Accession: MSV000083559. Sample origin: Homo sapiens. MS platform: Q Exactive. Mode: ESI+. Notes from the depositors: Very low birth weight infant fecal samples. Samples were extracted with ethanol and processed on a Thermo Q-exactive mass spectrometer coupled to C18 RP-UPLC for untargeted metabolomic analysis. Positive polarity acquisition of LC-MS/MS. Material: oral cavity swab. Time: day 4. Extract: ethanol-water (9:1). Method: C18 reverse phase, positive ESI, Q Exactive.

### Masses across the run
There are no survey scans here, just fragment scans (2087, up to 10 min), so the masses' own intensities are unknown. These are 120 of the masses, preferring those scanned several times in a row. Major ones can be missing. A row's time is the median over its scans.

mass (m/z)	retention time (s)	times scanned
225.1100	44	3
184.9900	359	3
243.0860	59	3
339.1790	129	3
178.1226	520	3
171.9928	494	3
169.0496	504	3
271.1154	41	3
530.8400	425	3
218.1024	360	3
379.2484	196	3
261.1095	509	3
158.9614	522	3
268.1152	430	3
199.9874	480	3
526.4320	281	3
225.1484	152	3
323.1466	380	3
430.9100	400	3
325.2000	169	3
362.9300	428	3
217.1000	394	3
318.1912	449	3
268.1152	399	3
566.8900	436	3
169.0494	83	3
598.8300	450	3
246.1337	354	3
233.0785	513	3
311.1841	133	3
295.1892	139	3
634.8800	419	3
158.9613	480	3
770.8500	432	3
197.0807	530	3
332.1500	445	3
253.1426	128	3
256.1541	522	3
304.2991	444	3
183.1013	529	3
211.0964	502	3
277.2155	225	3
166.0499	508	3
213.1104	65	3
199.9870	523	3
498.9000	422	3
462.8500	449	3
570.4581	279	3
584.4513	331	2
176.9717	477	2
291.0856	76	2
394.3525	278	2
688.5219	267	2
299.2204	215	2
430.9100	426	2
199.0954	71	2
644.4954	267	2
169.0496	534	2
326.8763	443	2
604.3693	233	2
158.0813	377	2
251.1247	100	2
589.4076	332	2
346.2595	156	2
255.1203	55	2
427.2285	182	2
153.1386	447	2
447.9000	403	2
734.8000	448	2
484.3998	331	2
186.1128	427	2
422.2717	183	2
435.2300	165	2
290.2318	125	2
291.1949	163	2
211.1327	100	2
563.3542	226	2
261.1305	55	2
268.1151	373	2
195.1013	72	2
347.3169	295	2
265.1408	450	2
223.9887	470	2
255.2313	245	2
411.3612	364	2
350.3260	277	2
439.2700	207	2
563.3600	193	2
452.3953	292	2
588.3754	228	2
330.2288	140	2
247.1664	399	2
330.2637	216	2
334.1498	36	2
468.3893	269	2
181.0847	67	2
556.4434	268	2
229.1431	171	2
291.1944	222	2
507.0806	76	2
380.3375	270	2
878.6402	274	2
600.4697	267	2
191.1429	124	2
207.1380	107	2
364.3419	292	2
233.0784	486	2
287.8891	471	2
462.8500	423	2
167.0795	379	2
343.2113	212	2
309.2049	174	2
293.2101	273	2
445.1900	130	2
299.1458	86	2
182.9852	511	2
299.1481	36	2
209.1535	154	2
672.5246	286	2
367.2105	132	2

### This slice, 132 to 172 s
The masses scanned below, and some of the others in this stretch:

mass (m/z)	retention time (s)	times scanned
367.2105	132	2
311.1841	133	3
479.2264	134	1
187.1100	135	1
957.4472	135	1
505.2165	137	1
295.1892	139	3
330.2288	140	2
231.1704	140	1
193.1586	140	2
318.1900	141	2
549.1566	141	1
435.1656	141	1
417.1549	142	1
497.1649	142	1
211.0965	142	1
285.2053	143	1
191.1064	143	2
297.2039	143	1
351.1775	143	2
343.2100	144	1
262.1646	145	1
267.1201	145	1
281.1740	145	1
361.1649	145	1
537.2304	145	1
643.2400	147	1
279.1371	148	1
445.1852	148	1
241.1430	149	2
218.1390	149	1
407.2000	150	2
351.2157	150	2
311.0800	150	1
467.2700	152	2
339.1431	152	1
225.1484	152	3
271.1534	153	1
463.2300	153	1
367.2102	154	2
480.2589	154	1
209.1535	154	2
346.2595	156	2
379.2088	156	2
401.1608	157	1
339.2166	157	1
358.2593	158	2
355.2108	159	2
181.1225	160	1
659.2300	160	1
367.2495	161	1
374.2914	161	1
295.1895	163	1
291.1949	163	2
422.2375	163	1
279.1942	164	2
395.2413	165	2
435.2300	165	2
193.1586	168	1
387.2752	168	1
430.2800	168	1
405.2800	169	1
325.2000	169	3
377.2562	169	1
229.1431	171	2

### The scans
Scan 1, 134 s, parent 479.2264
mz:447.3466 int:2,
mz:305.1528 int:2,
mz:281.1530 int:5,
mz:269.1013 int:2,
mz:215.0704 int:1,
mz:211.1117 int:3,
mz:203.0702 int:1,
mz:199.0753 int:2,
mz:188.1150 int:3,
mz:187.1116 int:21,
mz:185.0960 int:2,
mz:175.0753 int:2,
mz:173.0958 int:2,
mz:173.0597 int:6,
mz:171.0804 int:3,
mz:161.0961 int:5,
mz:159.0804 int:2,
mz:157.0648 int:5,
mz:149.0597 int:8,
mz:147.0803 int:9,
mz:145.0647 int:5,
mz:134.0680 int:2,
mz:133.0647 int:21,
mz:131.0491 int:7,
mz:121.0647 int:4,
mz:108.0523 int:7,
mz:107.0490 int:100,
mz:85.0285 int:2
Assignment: [M+H]+ of C25H34O9; a weak lead is OCC1OC(OC(CCc2ccc(O)cc2)CC(O)CCc2ccc(O)cc2)C(O)C(O)C1O or something close to it. Confidence 0.60.
Peaks:
107.0490 C7H7O+
131.0491 C9H7O+
133.0647 C9H9O+
145.0647 C10H9O+
147.0803 C10H11O+
149.0597 C9H9O2+
157.0648 C11H9O+
161.0961 C11H13O+
173.0597 C11H9O2+
187.1116 C13H15O+
281.1530 C19H21O2+

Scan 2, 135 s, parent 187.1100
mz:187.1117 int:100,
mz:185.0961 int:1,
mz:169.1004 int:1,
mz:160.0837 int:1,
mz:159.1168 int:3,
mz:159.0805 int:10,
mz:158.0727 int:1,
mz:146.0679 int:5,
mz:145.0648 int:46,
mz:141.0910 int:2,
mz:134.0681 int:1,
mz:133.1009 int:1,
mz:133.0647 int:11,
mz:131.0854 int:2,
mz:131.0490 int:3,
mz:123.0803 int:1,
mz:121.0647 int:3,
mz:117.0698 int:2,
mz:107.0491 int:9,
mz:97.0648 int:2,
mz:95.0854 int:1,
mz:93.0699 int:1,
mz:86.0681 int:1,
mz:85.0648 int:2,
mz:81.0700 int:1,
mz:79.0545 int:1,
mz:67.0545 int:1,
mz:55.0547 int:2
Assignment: Ion formula C13H15O+; adduct and structure open. Confidence 0.91.
Peaks:
55.0547 C4H7+
107.0491 C7H7O+ (C6H8 lost)
117.0698 C9H9+ (C4H6O lost)
121.0647 C8H9O+ (C5H6 lost)
131.0490 C9H7O+ (C4H8 lost)
133.0647 C9H9O+ (C4H6 lost)
145.0648 C10H9O+ (C3H6 lost)
159.0805 C11H11O+ (C2H4 lost)
159.1168 C12H15+ (CO lost)
187.1117 precursor

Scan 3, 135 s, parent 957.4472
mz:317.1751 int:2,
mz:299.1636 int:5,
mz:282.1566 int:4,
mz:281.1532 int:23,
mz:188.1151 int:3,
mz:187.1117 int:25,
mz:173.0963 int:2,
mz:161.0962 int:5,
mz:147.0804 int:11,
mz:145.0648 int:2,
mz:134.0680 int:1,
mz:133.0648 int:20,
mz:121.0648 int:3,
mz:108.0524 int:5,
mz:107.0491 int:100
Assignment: Appears at about the same time as scan 1, and the two masses fit one molecule, C25H34O9, as [M+H]+ there and [2M+H]+ here. The ion is then C50H69O18+.
Peaks:
107.0491 C7H7O+
133.0648 C9H9O+
147.0804 C10H11O+
161.0962 C11H13O+
187.1117 C13H15O+
281.1532 C19H21O2+
299.1636 C19H23O3+

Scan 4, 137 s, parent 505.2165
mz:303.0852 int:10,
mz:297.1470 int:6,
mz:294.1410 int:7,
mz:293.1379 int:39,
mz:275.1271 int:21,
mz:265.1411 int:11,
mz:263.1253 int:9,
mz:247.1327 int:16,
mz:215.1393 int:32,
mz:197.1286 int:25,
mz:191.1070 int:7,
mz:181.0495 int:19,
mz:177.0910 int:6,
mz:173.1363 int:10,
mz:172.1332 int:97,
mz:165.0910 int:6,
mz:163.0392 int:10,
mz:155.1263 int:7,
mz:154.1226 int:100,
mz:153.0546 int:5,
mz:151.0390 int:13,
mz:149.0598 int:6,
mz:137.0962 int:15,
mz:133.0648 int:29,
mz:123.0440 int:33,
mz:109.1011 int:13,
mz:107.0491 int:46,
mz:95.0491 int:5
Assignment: Likely formula C25H32N2O9 ([M+H]+, ion C25H33N2O9+). This scan alone may not settle the call. Confidence 0.87.
Peaks:
95.0491 C6H7O+
107.0491 C7H7O+
109.1011 C8H13+
123.0440 C7H7O2+
133.0648 C9H9O+
137.0962 C9H13O+
149.0598 C9H9O2+
151.0390 C8H7O3+
153.0546 C8H9O3+
154.1226 C9H16NO+
163.0392 C9H7O3+
165.0910 C10H13O2+
172.1332 C9H18NO2+
177.0910 C11H13O2+
181.0495 C9H9O4+
191.1070 C12H15O2+
197.1286 C10H17N2O2+
215.1393 C10H19N2O3+
247.1327 C15H19O3+
263.1253 C10H19N2O6+
265.1411 C10H21N2O6+
275.1271 C16H19O4+
293.1379 C16H21O5+
297.1470 C19H21O3+
303.0852 C16H15O6+
Chance of each structure for C25H32N2O9 [M+H]+:
43% CC(CCc1ccccc1)NCC(OC1OC(C(=O)O)C(O)C(O)C1O)c1ccc(O)c(C(N)=O)c1
57% not listed

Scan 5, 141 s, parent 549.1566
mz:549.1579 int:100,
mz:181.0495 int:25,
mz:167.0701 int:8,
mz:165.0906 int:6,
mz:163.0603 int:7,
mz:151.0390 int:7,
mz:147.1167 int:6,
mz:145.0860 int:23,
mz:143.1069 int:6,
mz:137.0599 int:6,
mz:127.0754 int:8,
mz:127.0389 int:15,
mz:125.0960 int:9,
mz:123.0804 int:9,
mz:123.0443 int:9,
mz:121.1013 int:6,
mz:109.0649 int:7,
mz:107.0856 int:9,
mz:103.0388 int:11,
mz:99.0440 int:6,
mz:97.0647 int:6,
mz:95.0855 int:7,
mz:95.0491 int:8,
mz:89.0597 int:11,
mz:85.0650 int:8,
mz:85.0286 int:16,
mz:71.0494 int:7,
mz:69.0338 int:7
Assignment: Likely formula C24H30O13 ([M+Na]+, ion C24H30NaO13+). Confidence 0.90.
Peaks:
69.0338 C4H5O+
71.0494 C4H7O+
85.0286 C4H5O2+
85.0650 C5H9O+
89.0597 C4H9O2+
95.0491 C6H7O+
95.0855 C7H11+
97.0647 C6H9O+
99.0440 C5H7O2+
103.0388 C4H7O3+
107.0856 C8H11+
109.0649 C7H9O+
123.0443 C7H7O2+
127.0389 C6H7O3+
127.0754 C7H11O2+
137.0599 C8H9O2+
143.1069 C8H15O2+
145.0860 C7H13O3+
147.1167 C11H15+
151.0390 C8H7O3+
163.0603 C6H11O5+
165.0906 C10H13O2+
167.0701 C9H11O3+
181.0495 C9H9O4+
549.1579 precursor

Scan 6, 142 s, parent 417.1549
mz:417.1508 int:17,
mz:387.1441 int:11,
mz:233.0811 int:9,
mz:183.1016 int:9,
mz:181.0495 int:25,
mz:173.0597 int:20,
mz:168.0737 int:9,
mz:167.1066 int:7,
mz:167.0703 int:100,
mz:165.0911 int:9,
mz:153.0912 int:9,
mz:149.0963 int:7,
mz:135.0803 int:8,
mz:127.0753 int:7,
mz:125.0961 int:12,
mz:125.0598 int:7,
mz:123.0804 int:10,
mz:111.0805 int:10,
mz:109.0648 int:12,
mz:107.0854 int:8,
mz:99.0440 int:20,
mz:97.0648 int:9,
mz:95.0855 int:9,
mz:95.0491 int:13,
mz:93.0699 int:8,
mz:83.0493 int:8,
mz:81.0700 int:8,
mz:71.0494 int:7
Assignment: Ion formula C22H25O8+; adduct and structure open. Confidence 0.97.
Peaks:
71.0494 C4H7O+
81.0700 C6H9+
83.0493 C5H7O+
93.0699 C7H9+
95.0491 C6H7O+
95.0855 C7H11+
97.0648 C6H9O+
99.0440 C5H7O2+
107.0854 C8H11+
109.0648 C7H9O+
111.0805 C7H11O+
125.0598 C7H9O2+
127.0753 C7H11O2+
149.0963 C10H13O+
153.0912 C9H13O2+
165.0911 C10H13O2+
167.0703 C9H11O3+
167.1066 C10H15O2+
173.0597 C11H9O2+
181.0495 C9H9O4+
183.1016 C10H15O3+
233.0811 C13H13O4+
387.1441 C21H23O7+ (CH2O lost)
417.1508 precursor

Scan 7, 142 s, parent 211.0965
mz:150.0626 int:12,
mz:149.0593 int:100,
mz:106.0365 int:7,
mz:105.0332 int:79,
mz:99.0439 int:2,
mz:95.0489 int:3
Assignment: [M+H]+ of C11H14O4; a weak lead is 2-(2-Hydroxyethoxy)ethyl benzoate, O=C(OCCOCCO)c1ccccc1 or something close to it. Confidence 0.52. Likely class: Benzene and substituted derivatives.
Peaks:
105.0332 C7H5O+
149.0593 C9H9O2+ (C2H6O2 lost)
Chance of each structure for C11H14O4 [M+H]+:
44% 2-(2-Hydroxyethoxy)ethyl benzoate, O=C(OCCOCCO)c1ccccc1
56% not listed

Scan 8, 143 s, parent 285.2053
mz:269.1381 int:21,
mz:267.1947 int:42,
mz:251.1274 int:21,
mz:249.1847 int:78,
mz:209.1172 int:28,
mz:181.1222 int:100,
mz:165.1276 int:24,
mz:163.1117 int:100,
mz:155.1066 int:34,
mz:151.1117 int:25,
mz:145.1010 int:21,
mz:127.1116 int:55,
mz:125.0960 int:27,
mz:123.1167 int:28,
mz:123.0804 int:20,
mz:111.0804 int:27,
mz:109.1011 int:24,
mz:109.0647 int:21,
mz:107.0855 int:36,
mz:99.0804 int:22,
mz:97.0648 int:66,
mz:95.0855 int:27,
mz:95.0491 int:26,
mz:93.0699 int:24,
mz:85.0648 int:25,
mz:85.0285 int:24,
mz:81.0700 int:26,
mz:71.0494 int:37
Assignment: Ion formula C16H29O4+; adduct and structure open. Confidence 0.93.
Peaks:
71.0494 C4H7O+
81.0700 C6H9+
85.0285 C4H5O2+
85.0648 C5H9O+
93.0699 C7H9+
95.0491 C6H7O+
95.0855 C7H11+
97.0648 C6H9O+
99.0804 C6H11O+
107.0855 C8H11+
109.0647 C7H9O+
109.1011 C8H13+
111.0804 C7H11O+
123.1167 C9H15+
127.1116 C8H15O+
145.1010 C11H13+
151.1117 C10H15O+
155.1066 C9H15O2+
165.1276 C11H17O+
181.1222 C11H17O2+
249.1847 C16H25O2+ (2 H2O lost)
267.1947 C16H27O3+ (H2O lost)

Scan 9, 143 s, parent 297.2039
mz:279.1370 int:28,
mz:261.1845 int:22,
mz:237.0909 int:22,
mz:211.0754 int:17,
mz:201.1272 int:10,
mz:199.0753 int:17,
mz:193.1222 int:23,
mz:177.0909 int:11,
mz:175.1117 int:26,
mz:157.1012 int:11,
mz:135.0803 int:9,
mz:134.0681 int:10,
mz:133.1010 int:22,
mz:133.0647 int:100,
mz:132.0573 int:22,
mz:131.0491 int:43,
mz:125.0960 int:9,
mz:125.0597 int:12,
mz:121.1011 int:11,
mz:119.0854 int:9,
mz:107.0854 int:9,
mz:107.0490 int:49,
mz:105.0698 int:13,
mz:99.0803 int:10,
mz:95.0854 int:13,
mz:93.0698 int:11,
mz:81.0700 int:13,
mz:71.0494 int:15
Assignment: Tentative composition C17H29O4+. This scan alone may not settle the call. Confidence 0.84.
Peaks:
71.0494 C4H7O+
81.0700 C6H9+
93.0698 C7H9+
95.0854 C7H11+
99.0803 C6H11O+
105.0698 C8H9+
107.0490 C7H7O+
107.0854 C8H11+
119.0854 C9H11+
125.0597 C7H9O2+
131.0491 C9H7O+
132.0573 C9H8O+•
133.0647 C9H9O+
157.1012 C12H13+
193.1222 C12H17O2+
201.1272 C14H17O+
261.1845 C17H25O2+ (2 H2O lost)
Chance of each structure for C17H28O4 [M+H]+:
12% 5,6-Dihydrocineromycin B, CC1=CCCC(C)C(C)OC(=O)C=CC(C)(O)CCC1O
12% Albocycline K3, CC1=CC=CC(C)(O)CCC(=O)OC(C)C(C)CCC1O
6% 2,3-dihydrocineromycin B, CC1=CCCC(C)C(C)OC(=O)CCC(C)(O)C=CC1O
6% 10-Deoxymethynolide, CCC1OC(=O)C(C)C(O)C(C)CC(C)C(=O)C=CC1C
64% not listed

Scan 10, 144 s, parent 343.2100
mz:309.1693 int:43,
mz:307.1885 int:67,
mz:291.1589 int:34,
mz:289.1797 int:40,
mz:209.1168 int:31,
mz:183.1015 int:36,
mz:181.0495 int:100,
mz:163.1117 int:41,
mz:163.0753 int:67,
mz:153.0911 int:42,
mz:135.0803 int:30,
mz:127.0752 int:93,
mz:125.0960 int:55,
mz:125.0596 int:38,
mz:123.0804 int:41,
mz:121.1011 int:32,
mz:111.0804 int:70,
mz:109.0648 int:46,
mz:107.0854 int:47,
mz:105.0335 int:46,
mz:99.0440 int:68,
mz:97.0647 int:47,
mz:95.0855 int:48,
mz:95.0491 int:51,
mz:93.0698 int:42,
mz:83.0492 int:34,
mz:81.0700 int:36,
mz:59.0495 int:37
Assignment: Likely formula C18H30O6 ([M+H]+, ion C18H31O6+). Confidence 0.81.
Peaks:
59.0495 C3H7O+
81.0700 C6H9+
83.0492 C5H7O+
93.0698 C7H9+
95.0491 C6H7O+
95.0855 C7H11+
97.0647 C6H9O+
99.0440 C5H7O2+
105.0335 C7H5O+
107.0854 C8H11+
109.0648 C7H9O+
111.0804 C7H11O+
125.0596 C7H9O2+
127.0752 C7H11O2+
153.0911 C9H13O2+
163.0753 C10H11O2+
163.1117 C11H15O+
181.0495 C9H9O4+
183.1015 C10H15O3+
209.1168 C12H17O3+
289.1797 C18H25O3+ (3 H2O lost)
291.1589 C17H23O4+
307.1885 C18H27O4+ (2 H2O lost)
309.1693 C17H25O5+

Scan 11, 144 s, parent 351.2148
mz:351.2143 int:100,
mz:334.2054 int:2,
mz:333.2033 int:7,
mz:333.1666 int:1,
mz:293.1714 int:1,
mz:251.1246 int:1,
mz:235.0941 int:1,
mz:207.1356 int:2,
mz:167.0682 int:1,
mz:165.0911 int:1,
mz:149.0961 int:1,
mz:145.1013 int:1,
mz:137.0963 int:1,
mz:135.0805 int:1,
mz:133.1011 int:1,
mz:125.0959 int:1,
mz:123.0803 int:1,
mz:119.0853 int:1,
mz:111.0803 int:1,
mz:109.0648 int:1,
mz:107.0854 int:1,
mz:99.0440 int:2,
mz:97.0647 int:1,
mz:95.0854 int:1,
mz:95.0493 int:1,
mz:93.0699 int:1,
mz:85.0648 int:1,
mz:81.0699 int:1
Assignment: Ion formula C20H31O5+; adduct and structure open. This scan alone may not settle the call.

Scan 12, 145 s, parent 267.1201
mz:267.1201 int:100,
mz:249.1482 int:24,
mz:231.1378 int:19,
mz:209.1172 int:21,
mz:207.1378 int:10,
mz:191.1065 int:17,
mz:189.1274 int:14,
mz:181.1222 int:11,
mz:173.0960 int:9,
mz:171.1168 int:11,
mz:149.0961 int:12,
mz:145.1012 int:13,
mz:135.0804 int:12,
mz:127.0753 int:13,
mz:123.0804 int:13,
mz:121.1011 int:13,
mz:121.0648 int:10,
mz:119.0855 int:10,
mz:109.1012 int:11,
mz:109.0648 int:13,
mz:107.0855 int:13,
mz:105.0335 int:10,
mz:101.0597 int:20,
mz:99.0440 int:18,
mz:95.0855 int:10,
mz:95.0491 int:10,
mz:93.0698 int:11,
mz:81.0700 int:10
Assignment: Likely formula C12H20O5 ([M+Na]+, ion C12H20NaO5+). Confidence 0.85.
Peaks:
81.0700 C6H9+
93.0698 C7H9+
95.0491 C6H7O+
95.0855 C7H11+
99.0440 C5H7O2+
101.0597 C5H9O2+
105.0335 C7H5O+
107.0855 C8H11+
109.0648 C7H9O+
109.1012 C8H13+
119.0855 C9H11+
121.0648 C8H9O+
127.0753 C7H11O2+
145.1012 C11H13+
149.0961 C10H13O+
173.0960 C12H13O+
181.1222 C11H17O2+ (CH3NaO3 lost)
191.1065 C12H15O2+
209.1172 C12H17O3+
267.1201 precursor

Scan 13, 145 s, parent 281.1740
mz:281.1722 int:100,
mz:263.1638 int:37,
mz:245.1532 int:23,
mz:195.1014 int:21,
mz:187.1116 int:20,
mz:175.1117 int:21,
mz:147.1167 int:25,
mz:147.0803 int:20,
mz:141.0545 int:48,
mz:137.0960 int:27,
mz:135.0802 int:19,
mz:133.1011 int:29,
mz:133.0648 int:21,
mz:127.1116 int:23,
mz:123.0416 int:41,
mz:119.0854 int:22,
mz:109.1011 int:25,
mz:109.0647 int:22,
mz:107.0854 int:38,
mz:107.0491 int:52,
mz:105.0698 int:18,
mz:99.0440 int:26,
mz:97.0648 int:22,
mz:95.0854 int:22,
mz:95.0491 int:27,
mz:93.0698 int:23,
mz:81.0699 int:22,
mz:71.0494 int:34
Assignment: Neutral losses: H2O to 263.1638, 2 H2O to 245.1532. Low-mass fragments fit 147.1167 C11H15+, 119.0854 C9H11+, 109.1011 C8H13+, 107.0854 C8H11+, 105.0698 C8H9+, 95.0854 C7H11+, 93.0698 C7H9+, 81.0699 C6H9+.

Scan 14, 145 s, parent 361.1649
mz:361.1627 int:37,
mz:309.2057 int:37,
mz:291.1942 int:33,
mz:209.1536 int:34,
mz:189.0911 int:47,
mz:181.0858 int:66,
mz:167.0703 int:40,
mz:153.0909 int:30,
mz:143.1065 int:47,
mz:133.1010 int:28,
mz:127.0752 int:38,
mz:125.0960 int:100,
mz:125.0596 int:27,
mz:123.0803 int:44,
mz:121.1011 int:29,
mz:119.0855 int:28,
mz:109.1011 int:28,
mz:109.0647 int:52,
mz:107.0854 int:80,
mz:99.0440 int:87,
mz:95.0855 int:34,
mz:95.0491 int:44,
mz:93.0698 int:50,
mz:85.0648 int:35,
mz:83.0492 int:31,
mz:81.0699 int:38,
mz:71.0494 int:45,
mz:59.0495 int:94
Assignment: Tentative composition C20H25O6+. This scan alone may not settle the call. Confidence 0.88.
Peaks:
59.0495 C3H7O+
71.0494 C4H7O+
81.0699 C6H9+
83.0492 C5H7O+
85.0648 C5H9O+
93.0698 C7H9+
95.0491 C6H7O+
95.0855 C7H11+
99.0440 C5H7O2+
107.0854 C8H11+
109.0647 C7H9O+
109.1011 C8H13+
119.0855 C9H11+
125.0596 C7H9O2+
127.0752 C7H11O2+
143.1065 C8H15O2+
153.0909 C9H13O2+
167.0703 C9H11O3+
181.0858 C10H13O3+
189.0911 C12H13O2+
209.1536 C13H21O2+
361.1627 precursor

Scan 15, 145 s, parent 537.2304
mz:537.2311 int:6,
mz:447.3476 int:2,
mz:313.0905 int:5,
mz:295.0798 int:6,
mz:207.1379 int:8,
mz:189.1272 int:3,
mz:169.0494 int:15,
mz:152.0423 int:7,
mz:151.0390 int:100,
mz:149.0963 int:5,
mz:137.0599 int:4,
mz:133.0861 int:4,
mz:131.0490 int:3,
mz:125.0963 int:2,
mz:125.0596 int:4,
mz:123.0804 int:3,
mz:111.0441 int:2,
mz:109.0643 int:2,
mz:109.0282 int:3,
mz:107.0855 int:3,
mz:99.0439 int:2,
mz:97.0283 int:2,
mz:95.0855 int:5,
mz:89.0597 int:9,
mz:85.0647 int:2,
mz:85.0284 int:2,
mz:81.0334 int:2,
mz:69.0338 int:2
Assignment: Likely formula C27H36O11 ([M+H]+, ion C27H37O11+). Confidence 0.72. Likely class: Tannins.
Peaks:
89.0597 C4H9O2+
95.0855 C7H11+
125.0596 C7H9O2+
149.0963 C10H13O+
151.0390 C8H7O3+
169.0494 C8H9O4+
207.1379 C13H19O2+
295.0798 C14H15O7+
313.0905 C14H17O8+
537.2311 precursor

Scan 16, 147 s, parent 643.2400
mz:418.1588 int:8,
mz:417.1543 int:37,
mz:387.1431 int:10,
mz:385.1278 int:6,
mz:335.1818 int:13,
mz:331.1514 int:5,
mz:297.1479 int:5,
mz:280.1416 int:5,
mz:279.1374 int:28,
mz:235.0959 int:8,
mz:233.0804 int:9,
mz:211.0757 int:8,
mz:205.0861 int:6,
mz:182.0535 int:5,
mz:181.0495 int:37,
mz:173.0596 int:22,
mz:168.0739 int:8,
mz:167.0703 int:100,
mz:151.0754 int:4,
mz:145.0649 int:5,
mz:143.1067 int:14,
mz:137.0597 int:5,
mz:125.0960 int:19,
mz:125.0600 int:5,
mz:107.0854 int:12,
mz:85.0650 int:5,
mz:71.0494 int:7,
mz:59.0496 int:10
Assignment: Tentative composition C33H39O13+. This scan alone may not settle the call. Confidence 0.82.
Peaks:
59.0496 C3H7O+
71.0494 C4H7O+
85.0650 C5H9O+
107.0854 C8H11+
125.0600 C7H9O2+
137.0597 C8H9O2+
143.1067 C8H15O2+
145.0649 C10H9O+
151.0754 C9H11O2+
167.0703 C9H11O3+
173.0596 C11H9O2+
181.0495 C9H9O4+
205.0861 C12H13O3+
211.0757 C14H11O2+
233.0804 C13H13O4+
235.0959 C13H15O4+
279.1374 C19H19O2+
297.1479 C19H21O3+
385.1278 C21H21O7+
387.1431 C21H23O7+
417.1543 C22H25O8+

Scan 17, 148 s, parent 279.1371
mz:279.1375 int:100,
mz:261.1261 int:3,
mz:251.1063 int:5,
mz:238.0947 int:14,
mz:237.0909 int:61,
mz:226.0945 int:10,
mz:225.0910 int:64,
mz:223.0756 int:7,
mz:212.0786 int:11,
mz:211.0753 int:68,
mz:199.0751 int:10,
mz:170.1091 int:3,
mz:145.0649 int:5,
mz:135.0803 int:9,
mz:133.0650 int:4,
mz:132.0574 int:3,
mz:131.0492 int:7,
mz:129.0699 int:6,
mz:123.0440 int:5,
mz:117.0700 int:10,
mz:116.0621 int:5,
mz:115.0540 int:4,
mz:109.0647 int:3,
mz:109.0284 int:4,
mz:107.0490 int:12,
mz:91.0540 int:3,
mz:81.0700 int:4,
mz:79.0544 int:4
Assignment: Likely formula C19H18O2 ([M+H]+, ion C19H19O2+). Confidence 0.90.
Peaks:
79.0544 C6H7+
81.0700 C6H9+
107.0490 C7H7O+
109.0284 C6H5O2+
109.0647 C7H9O+
115.0540 C9H7+
117.0700 C9H9+
123.0440 C7H7O2+
129.0699 C10H9+
131.0492 C9H7O+
133.0650 C9H9O+
145.0649 C10H9O+
199.0751 C13H11O2+ (C6H8 lost)
211.0753 C14H11O2+ (C5H8 lost)
223.0756 C15H11O2+ (C4H8 lost)
225.0910 C15H13O2+ (C4H6 lost)
237.0909 C16H13O2+ (C3H6 lost)
251.1063 C17H15O2+ (C2H4 lost)
261.1261 C19H17O+ (H2O lost)
279.1375 precursor

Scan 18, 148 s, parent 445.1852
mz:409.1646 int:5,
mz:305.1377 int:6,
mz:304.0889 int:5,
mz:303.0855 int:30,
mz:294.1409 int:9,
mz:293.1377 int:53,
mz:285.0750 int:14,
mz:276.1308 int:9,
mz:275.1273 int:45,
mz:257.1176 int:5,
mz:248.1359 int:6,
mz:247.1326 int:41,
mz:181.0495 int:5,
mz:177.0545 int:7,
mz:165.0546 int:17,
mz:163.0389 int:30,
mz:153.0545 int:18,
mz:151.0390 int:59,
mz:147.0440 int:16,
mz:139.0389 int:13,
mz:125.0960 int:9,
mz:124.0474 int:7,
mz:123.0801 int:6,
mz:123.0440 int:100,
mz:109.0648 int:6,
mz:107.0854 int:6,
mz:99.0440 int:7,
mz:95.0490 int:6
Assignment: Ion formula C24H29O8+; adduct and structure open. Confidence 0.97. Likely class: Flavonoids.
Peaks:
95.0490 C6H7O+
99.0440 C5H7O2+
107.0854 C8H11+
109.0648 C7H9O+
123.0440 C7H7O2+
139.0389 C7H7O3+
147.0440 C9H7O2+
151.0390 C8H7O3+
153.0545 C8H9O3+
163.0389 C9H7O3+
165.0546 C9H9O3+
177.0545 C10H9O3+
181.0495 C9H9O4+
247.1326 C15H19O3+
257.1176 C16H17O3+
275.1273 C16H19O4+
285.0750 C16H13O5+
293.1377 C16H21O5+
303.0855 C16H15O6+
305.1377 C17H21O5+
409.1646 C24H25O6+ (2 H2O lost)

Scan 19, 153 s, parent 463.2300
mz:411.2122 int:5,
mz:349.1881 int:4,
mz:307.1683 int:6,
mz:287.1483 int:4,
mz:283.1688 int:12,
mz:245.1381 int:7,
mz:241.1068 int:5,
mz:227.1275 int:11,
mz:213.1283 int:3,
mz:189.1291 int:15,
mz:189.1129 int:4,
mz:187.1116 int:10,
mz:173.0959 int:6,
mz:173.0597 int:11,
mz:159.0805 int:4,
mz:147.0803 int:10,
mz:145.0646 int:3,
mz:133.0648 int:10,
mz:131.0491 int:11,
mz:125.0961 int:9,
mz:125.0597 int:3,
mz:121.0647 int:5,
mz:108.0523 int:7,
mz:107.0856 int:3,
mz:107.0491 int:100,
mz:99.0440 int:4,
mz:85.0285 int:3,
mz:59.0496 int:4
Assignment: Formula C25H34O8, ion [M+H]+. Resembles 2-[1,7-bis(4-hydroxyphenyl)heptan-3-yloxy]-6-(hydroxymethyl)oxane-3,4,5-triol (C(CC(CCCCc1ccc(O)cc1)OC1OC(CO)C(O)C(O)C1O)c1ccc(O)cc1) but not peak for peak; possibly an isomer. (Phenylpropanoids and polyketides / Diarylheptanoids).
Peaks:
85.0285 C4H5O2+
107.0491 C7H7O+
121.0647 C8H9O+
131.0491 C9H7O+
133.0648 C9H9O+
145.0646 C10H9O+
147.0803 C10H11O+
159.0805 C11H11O+
173.0597 C11H9O2+
173.0959 C12H13O+
187.1116 C13H15O+
213.1283 C15H17O+
283.1688 C19H23O2+

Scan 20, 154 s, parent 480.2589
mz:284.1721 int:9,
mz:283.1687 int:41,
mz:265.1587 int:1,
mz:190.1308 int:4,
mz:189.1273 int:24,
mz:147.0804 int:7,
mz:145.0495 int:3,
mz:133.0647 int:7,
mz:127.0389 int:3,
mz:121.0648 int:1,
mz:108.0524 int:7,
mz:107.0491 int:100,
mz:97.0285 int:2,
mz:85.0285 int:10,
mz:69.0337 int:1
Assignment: Comes out with scan 19, and together they fit one molecule, C25H34O8, as [M+H]+ there and [M+NH4]+ here. Putatively 2-[1,7-bis(4-hydroxyphenyl)heptan-3-yloxy]-6-(hydroxymethyl)oxane-3,4,5-triol (C25H34O8, [M+NH4]+): C(CC(CCCCc1ccc(O)cc1)OC1OC(CO)C(O)C(O)C1O)c1ccc(O)cc1 Isomers are not excluded. Belongs to Phenylpropanoids and polyketides / Diarylheptanoids.
Peaks:
69.0337 C4H5O+
85.0285 C4H5O2+
97.0285 C5H5O2+
107.0491 C7H7O+
121.0648 C8H9O+
127.0389 C6H7O3+
133.0647 C9H9O+
145.0495 C6H9O4+
147.0804 C10H11O+
189.1273 C13H17O+
283.1687 C19H23O2+

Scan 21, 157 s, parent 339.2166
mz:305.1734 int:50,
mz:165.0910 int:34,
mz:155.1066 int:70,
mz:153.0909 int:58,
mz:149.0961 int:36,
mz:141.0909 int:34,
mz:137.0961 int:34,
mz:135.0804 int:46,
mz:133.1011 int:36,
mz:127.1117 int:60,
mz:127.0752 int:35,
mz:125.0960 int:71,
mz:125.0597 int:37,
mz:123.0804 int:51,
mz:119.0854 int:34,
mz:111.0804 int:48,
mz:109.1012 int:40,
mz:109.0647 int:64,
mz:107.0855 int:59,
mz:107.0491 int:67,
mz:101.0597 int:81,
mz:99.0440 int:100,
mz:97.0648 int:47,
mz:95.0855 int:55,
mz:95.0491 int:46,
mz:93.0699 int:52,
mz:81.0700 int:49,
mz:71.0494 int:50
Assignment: Ion formula C19H31O5+; adduct and structure open. Confidence 1.00.
Peaks:
71.0494 C4H7O+
81.0700 C6H9+
93.0699 C7H9+
95.0491 C6H7O+
95.0855 C7H11+
97.0648 C6H9O+
99.0440 C5H7O2+
101.0597 C5H9O2+
107.0491 C7H7O+
107.0855 C8H11+
109.0647 C7H9O+
109.1012 C8H13+
111.0804 C7H11O+
119.0854 C9H11+
125.0597 C7H9O2+
127.0752 C7H11O2+
127.1117 C8H15O+
137.0961 C9H13O+
141.0909 C8H13O2+
149.0961 C10H13O+
153.0909 C9H13O2+
155.1066 C9H15O2+
165.0910 C10H13O2+
305.1734 C18H25O4+

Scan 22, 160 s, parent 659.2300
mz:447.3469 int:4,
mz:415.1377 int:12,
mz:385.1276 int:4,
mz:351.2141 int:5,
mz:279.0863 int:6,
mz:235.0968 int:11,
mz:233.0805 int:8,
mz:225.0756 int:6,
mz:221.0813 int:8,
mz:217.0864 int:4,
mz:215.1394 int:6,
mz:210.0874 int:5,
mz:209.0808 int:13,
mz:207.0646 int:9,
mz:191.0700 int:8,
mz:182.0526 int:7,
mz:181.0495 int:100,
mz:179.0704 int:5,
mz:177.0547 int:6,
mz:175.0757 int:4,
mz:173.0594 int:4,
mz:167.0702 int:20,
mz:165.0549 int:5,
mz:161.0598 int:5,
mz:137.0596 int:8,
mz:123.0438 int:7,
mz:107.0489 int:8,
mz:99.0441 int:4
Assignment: Likely formula C33H38O14 ([M+H]+, ion C33H39O14+). Confidence 0.94. Likely class: Furanoid lignans.
Peaks:
107.0489 C7H7O+
123.0438 C7H7O2+
137.0596 C8H9O2+
161.0598 C10H9O2+
165.0549 C9H9O3+
167.0702 C9H11O3+
173.0594 C11H9O2+
175.0757 C11H11O2+
177.0547 C10H9O3+
179.0704 C10H11O3+
181.0495 C9H9O4+
191.0700 C11H11O3+
207.0646 C11H11O4+
209.0808 C11H13O4+
221.0813 C12H13O4+
225.0756 C11H13O5+
233.0805 C13H13O4+
235.0968 C13H15O4+
279.0863 C14H15O6+
351.2141 C20H31O5+
385.1276 C21H21O7+
415.1377 C22H23O8+

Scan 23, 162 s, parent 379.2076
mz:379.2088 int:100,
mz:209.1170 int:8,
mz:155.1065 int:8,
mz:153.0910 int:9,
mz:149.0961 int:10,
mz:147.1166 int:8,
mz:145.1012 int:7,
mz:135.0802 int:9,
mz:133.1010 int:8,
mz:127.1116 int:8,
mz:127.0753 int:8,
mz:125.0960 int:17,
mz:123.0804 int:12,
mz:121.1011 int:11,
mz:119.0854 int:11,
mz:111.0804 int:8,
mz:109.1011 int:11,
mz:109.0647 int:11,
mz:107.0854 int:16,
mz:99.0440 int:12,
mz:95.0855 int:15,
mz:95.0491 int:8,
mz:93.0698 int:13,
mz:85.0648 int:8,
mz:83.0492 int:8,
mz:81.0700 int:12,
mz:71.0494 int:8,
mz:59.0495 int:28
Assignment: Ion formula C19H32NaO6+; adduct and structure open. This ion alone may not settle the call. Confidence 0.90.
Peaks:
59.0495 C3H7O+
71.0494 C4H7O+
81.0700 C6H9+
83.0492 C5H7O+
85.0648 C5H9O+
93.0698 C7H9+
95.0491 C6H7O+
95.0855 C7H11+
99.0440 C5H7O2+
107.0854 C8H11+
109.0647 C7H9O+
109.1011 C8H13+
111.0804 C7H11O+
119.0854 C9H11+
127.0753 C7H11O2+
127.1116 C8H15O+
145.1012 C11H13+
147.1166 C11H15+
149.0961 C10H13O+
153.0910 C9H13O2+
155.1065 C9H15O2+
209.1170 C12H17O3+
379.2088 precursor

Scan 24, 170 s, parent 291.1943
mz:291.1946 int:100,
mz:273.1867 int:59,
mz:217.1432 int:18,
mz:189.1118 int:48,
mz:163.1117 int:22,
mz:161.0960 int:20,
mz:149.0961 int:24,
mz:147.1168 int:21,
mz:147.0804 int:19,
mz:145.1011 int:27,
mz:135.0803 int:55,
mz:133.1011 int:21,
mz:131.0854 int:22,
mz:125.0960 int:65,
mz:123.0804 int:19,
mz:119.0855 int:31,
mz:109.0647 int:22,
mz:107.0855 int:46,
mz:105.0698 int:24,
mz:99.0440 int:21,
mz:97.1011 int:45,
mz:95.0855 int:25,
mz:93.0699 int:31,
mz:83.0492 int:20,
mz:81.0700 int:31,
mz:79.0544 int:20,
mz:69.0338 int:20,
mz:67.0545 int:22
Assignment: Level 3: related to FA 18:4;O, with -H2 (-2.0157 Da). That gives C18H26O3 ([M+H]+). The formula is firmer than the structure.
Peaks:
67.0545 C5H7+
69.0338 C4H5O+
79.0544 C6H7+
81.0700 C6H9+
83.0492 C5H7O+
93.0699 C7H9+
95.0855 C7H11+
97.1011 C7H13+
105.0698 C8H9+
107.0855 C8H11+
109.0647 C7H9O+
119.0855 C9H11+
131.0854 C10H11+
145.1011 C11H13+
147.0804 C10H11O+
147.1168 C11H15+
149.0961 C10H13O+
161.0960 C11H13O+
163.1117 C11H15O+
273.1867 C18H25O2+ (H2O lost)
291.1946 precursor

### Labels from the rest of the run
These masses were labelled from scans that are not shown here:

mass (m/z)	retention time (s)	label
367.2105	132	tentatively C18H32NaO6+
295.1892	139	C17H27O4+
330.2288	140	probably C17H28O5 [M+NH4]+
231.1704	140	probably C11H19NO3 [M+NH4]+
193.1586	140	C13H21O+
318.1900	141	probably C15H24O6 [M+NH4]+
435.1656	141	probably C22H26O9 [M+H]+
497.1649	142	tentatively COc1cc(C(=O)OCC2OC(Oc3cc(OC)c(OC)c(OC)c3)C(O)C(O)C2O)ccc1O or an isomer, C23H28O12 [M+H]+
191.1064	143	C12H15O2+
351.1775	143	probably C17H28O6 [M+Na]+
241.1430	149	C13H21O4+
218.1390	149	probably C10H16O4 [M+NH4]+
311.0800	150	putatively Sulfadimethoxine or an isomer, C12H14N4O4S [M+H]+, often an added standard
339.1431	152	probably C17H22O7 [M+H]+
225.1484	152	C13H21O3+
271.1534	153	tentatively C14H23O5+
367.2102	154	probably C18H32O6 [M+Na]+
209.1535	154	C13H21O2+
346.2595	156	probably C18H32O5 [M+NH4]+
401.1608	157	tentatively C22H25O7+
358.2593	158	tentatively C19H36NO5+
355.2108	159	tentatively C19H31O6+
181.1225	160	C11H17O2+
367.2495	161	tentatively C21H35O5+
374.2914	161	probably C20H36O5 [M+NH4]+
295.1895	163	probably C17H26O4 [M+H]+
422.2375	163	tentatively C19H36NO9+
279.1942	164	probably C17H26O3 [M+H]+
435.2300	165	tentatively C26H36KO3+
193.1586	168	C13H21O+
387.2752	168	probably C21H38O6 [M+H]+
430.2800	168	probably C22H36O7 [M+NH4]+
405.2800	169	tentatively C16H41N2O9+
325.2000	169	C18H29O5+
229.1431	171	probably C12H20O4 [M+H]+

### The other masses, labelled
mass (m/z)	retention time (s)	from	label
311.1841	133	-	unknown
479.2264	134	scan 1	tentatively OCC1OC(OC(CCc2ccc(O)cc2)CC(O)CCc2ccc(O)cc2)C(O)C(O)C1O or an isomer, C25H34O9 [M+H]+
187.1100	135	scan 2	C13H15O+
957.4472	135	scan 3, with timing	probably [2M+H]+ of the molecule that gives 479.2264 (C25H34O9)
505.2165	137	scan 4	probably C25H32N2O9 [M+H]+
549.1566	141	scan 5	probably C24H30O13 [M+Na]+
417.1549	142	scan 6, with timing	probably [M+H-H2O]+ of the molecule that gives 435.1656 (C22H26O9)
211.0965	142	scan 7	tentatively 2-(2-Hydroxyethoxy)ethyl benzoate or an isomer, C11H14O4 [M+H]+, usually a lab contaminant
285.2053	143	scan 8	C16H29O4+
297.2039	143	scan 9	tentatively C17H29O4+
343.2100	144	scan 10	probably C18H30O6 [M+H]+
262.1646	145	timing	probably [M+NH4]+ of the molecule that gives 267.1201 (C12H20O5)
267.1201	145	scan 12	probably C12H20O5 [M+Na]+
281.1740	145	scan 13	unknown
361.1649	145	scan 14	tentatively C20H25O6+
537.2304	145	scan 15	probably C27H36O11 [M+H]+
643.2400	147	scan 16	tentatively C33H39O13+
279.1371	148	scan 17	probably C19H18O2 [M+H]+
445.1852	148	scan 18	C24H29O8+
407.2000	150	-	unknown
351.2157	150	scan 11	probably C20H31O5+
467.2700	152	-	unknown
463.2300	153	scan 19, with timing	probably [M+H]+ of the molecule that gives 480.2589 (C25H34O8)
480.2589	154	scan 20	putatively 2-[1,7-bis(4-hydroxyphenyl)heptan-3-yloxy]-6-(hydroxymethyl)oxane-3,4,5-triol or an isomer, C25H34O8 [M+NH4]+
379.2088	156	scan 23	probably C19H32NaO6+
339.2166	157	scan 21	C19H31O5+
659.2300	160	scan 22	probably C33H38O14 [M+H]+
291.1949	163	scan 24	probably C18H26O3 [M+H]+
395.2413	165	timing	probably [M+H-H2O]+ of the molecule that gives 430.2800 (C22H36O7)
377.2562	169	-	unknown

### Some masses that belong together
- At 134 s, 2 masses probably come from one molecule, tentatively OCC1OC(OC(CCc2ccc(O)cc2)CC(O)CCc2ccc(O)cc2)C(O)C(O)C1O or an isomer (C25H34O9): 479.2264 [M+H]+ and 957.4472 [2M+H]+.
- At 141 s, 2 masses probably come from one molecule, C22H26O9: 435.1656 [M+H]+ and 417.1549 [M+H-H2O]+.
- At 145 s, 2 masses probably come from one molecule, C12H20O5: 267.1201 [M+Na]+ and 262.1646 [M+NH4]+.
- At 154 s, 2 masses probably come from one molecule, putatively 2-[1,7-bis(4-hydroxyphenyl)heptan-3-yloxy]-6-(hydroxymethyl)oxane-3,4,5-triol or an isomer (C25H34O8): 480.2589 [M+NH4]+ and 463.2300 [M+H]+.
- At 168 s, 2 masses probably come from one molecule, C22H36O7: 430.2800 [M+NH4]+ and 395.2413 [M+H-H2O]+.